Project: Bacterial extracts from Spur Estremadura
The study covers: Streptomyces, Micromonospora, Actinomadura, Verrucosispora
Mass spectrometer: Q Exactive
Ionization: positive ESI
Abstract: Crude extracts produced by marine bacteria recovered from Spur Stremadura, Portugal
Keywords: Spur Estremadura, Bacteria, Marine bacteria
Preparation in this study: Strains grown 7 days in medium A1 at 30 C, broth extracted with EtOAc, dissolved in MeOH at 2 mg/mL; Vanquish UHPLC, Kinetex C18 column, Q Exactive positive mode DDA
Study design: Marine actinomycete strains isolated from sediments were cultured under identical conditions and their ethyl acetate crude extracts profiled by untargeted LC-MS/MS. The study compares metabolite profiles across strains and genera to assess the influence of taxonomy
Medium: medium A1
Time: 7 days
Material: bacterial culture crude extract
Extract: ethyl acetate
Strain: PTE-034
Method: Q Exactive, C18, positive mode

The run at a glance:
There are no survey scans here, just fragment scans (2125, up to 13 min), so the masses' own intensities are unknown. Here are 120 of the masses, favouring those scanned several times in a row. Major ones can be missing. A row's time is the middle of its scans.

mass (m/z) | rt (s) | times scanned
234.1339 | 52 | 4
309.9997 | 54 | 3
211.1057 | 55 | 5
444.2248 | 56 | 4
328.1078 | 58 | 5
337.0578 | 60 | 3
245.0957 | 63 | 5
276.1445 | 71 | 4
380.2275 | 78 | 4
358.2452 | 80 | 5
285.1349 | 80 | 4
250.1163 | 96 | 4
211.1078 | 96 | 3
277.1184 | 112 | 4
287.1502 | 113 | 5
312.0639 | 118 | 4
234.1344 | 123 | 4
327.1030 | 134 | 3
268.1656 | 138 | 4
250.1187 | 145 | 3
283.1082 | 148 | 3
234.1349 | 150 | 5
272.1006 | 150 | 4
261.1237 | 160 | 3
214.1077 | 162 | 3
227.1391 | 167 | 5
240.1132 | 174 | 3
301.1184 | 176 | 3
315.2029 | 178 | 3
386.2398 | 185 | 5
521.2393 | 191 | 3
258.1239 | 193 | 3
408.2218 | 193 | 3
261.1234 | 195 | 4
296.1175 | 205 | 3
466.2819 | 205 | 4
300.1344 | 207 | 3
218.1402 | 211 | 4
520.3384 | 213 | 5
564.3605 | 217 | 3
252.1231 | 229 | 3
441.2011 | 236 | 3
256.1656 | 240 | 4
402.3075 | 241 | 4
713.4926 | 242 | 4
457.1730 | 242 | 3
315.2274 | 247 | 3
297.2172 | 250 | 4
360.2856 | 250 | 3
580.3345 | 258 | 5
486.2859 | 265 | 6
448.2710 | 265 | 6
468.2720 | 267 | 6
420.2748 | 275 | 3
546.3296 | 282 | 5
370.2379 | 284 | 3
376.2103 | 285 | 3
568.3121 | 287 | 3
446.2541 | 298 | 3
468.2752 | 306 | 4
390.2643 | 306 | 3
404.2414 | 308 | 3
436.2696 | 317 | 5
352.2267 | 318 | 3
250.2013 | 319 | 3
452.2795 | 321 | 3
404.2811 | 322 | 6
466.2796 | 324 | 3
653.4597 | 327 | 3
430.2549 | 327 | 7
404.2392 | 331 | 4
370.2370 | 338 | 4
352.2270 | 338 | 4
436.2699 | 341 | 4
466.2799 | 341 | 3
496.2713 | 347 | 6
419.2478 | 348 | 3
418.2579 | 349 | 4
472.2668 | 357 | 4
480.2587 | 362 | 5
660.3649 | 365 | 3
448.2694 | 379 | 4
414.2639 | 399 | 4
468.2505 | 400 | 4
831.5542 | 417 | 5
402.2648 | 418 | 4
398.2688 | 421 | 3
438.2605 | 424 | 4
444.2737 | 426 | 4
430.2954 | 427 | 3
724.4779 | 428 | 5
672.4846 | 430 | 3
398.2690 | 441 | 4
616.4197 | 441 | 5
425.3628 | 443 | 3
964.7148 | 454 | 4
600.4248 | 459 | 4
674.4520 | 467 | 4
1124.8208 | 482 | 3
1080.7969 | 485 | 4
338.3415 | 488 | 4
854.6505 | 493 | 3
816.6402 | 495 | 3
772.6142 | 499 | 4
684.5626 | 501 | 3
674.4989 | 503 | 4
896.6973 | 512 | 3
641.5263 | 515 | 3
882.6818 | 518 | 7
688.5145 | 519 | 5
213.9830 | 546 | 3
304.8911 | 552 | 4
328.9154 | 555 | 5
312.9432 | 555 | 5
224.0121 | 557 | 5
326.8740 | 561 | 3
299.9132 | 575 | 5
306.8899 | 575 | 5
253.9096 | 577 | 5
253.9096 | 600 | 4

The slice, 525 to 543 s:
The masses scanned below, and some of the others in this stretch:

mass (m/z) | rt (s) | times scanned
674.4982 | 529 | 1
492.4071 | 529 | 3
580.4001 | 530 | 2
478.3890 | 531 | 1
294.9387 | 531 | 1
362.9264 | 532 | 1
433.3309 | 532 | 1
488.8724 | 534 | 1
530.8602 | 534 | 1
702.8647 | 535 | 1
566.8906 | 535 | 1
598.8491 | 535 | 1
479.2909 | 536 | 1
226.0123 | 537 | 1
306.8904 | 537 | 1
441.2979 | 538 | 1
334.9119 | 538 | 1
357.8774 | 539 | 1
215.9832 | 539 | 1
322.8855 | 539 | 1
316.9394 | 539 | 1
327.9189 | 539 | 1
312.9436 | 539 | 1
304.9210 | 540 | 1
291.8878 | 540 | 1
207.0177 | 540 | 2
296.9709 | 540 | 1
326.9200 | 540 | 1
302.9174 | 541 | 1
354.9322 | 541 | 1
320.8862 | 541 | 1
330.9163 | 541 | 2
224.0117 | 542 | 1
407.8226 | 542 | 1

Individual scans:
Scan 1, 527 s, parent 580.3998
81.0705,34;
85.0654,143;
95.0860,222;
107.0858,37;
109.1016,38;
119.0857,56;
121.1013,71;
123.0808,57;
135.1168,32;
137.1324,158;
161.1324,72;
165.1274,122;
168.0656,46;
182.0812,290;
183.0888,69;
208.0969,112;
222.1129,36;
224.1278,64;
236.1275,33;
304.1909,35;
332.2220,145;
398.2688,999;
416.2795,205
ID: Small ions: 161.1324 C12H17+, 137.1324 C10H17+, 121.1013 C9H13+, 119.0857 C9H11+, 95.0860 C7H11+, 85.0654 C5H9O+. Formula candidates: C36H54NO5+ 0.45; C29H59NO8P+ 0.16. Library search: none.

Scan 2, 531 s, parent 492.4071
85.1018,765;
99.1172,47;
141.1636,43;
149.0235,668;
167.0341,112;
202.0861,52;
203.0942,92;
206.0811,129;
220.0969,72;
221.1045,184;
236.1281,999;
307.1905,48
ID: The ion is C30H54NO4+. Estimated probability 0.92. Class: Benzene and substituted derivatives. This scan alone may not settle the call.
Peak formulas, by exact mass:
  85.1018 = C6H13+
  99.1172 = C7H15+
  141.1636 = C10H21+
  149.0235 = C8H5O3+
  167.0341 = C8H7O4+
  202.0861 = C12H12NO2+
  206.0811 = C11H12NO3+
  220.0969 = C12H14NO3+
  221.1045 = C12H15NO3+•
  236.1281 = C13H18NO3+
  307.1905 = C18H27O4+

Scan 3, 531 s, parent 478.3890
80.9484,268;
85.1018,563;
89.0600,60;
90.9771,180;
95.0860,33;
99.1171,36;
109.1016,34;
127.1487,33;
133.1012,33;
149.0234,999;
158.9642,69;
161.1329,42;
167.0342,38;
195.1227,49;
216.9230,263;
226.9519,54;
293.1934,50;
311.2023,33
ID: Likely formula C29H48O4 ([M+NH4]+, ion C29H52NO4+). Estimated probability 0.85.
Peak formulas, by exact mass:
  85.1018 = C6H13+
  149.0234 = C8H5O3+
  161.1329 = C12H17+

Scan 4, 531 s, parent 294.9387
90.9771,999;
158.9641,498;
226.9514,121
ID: Reads as salt cluster ion. Estimated probability 0.80.

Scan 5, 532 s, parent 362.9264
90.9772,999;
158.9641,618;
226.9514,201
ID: Reads as salt cluster ion. Estimated probability 0.80.

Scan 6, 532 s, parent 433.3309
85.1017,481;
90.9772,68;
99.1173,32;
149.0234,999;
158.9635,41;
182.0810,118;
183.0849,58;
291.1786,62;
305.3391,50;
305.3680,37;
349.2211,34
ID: Small ions: 85.1017 C6H13+. Formula: undetermined. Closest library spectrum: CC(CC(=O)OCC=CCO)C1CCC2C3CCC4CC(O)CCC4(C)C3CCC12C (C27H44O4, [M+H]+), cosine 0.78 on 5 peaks; too weak to name it.

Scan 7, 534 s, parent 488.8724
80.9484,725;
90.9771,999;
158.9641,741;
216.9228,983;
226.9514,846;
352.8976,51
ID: Reads as inorganic or metal-containing ion. Estimated probability 0.80.

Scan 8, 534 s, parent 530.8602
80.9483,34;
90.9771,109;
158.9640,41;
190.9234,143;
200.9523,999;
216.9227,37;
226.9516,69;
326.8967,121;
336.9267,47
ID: Reads as inorganic or metal-containing ion. Estimated probability 0.80.

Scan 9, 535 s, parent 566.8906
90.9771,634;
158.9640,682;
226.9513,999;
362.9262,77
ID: Reads as salt cluster ion. Estimated probability 0.80.

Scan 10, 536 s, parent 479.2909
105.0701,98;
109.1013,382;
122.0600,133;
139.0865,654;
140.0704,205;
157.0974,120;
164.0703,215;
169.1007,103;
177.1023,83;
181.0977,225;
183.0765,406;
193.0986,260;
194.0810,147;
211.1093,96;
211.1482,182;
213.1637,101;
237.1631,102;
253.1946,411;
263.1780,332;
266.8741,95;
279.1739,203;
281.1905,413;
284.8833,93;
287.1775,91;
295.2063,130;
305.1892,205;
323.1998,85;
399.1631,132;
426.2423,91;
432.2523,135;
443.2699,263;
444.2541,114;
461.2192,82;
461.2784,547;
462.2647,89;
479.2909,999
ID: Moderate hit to Ikarugamycin, CCC1C(C)CC2C1C=CC1C3CC=CC(=O)NCCCc4[nH]c(O)c(c4O)C(=O)C=CC3CC12; C29H38N2O4 as [M+H]+. The formula is firmer than the structure.
Peak formulas, by exact mass:
  105.0701 = C8H9+
  109.1013 = C8H13+
  122.0600 = C7H8NO+
  139.0865 = C7H11N2O+
  140.0704 = C7H10NO2+
  157.0974 = C7H13N2O2+
  164.0703 = C9H10NO2+
  169.1007 = C13H13+
  181.0977 = C9H13N2O2+
  183.0765 = C8H11N2O3+
  193.0986 = C10H13N2O2+
  194.0810 = C10H12NO3+
  211.1093 = C10H15N2O3+
  211.1482 = C16H19+
  213.1637 = C16H21+
  237.1631 = C18H21+
  253.1946 = C19H25+
  279.1739 = C20H23O+
  281.1905 = C20H25O+
  295.2063 = C21H27O+
  305.1892 = C22H25O+
  323.1998 = C22H27O2+
  461.2784 = C29H37N2O3+ loss of H2O
  479.2909 = C29H39N2O4+ (precursor)

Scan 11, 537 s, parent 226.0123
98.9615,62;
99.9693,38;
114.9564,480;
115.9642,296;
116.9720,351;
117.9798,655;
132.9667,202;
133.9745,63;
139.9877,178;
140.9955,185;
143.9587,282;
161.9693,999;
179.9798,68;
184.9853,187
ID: Reads as inorganic or metal-containing ion. Estimated probability 0.80.

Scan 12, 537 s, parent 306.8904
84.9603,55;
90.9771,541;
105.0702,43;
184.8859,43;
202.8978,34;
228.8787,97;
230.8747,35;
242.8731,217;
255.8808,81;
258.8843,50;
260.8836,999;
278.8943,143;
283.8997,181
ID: Reads as inorganic or metal-containing ion. Estimated probability 0.80.

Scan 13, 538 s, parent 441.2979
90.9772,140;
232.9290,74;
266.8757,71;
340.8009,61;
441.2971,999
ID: The ion is C26H42NaO4+. This ion alone may not settle the call.

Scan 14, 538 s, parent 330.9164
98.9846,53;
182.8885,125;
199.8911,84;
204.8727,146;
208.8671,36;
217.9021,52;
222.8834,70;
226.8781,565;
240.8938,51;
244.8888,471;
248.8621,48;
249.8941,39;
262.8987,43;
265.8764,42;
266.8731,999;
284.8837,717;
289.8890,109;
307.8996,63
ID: Reads as inorganic or metal-containing ion. Estimated probability 0.80.

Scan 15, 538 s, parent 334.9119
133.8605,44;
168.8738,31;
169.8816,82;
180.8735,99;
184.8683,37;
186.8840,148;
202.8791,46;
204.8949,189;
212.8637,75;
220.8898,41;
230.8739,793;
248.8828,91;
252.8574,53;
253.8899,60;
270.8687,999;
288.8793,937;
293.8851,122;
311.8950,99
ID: Reads as inorganic or metal-containing ion. Estimated probability 0.80.

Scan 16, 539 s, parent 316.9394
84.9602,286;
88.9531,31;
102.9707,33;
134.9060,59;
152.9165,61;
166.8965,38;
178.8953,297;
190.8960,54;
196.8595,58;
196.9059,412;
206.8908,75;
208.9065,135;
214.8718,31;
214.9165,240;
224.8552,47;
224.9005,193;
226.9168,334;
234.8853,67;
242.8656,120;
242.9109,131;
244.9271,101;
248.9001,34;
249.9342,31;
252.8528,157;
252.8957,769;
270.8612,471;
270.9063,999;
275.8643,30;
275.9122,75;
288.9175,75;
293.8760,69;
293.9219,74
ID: Reads as inorganic or metal-containing ion. Estimated probability 0.80.

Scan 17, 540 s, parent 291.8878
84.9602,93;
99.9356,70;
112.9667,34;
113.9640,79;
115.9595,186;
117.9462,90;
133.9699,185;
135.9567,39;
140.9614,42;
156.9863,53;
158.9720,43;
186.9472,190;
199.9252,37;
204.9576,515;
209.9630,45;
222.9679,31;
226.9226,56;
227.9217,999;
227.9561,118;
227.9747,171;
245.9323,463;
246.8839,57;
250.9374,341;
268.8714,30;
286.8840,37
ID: Reads as inorganic or metal-containing ion. Estimated probability 0.80.

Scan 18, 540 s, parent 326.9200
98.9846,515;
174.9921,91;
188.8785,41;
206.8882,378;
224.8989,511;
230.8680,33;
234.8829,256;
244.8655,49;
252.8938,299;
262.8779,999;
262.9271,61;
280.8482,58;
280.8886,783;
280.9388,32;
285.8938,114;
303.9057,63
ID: Reads as inorganic or metal-containing ion. Estimated probability 0.80.

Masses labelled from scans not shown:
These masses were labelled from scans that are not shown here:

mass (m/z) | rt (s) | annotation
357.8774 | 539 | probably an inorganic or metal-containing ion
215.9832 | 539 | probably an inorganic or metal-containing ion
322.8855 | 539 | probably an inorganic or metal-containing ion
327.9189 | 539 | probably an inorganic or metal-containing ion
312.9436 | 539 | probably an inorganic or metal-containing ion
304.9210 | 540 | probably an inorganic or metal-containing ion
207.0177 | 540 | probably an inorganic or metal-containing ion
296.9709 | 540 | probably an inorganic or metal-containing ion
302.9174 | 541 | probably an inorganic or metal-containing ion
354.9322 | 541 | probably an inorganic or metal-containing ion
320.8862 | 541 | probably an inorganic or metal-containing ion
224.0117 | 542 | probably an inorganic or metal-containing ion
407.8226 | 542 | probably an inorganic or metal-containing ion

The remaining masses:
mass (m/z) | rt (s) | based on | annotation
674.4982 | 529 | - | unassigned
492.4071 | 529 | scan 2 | probably C30H54NO4+
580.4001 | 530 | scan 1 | unassigned
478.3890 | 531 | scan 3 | probably C29H48O4 [M+NH4]+
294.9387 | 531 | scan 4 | probably a salt cluster ion
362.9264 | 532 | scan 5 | probably a salt cluster ion
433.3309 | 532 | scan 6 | unassigned
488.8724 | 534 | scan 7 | probably an inorganic or metal-containing ion
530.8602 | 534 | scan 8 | probably an inorganic or metal-containing ion
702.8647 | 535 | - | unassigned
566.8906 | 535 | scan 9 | probably a salt cluster ion
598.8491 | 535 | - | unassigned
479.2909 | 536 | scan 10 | tentatively Ikarugamycin or an isomer, C29H38N2O4 [M+H]+
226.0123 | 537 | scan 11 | probably an inorganic or metal-containing ion
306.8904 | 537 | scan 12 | probably an inorganic or metal-containing ion
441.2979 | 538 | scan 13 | probably C26H42NaO4+
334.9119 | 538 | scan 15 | probably an inorganic or metal-containing ion
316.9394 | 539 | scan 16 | probably an inorganic or metal-containing ion
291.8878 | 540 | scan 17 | probably an inorganic or metal-containing ion
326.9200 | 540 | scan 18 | probably an inorganic or metal-containing ion
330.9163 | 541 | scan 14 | probably an inorganic or metal-containing ion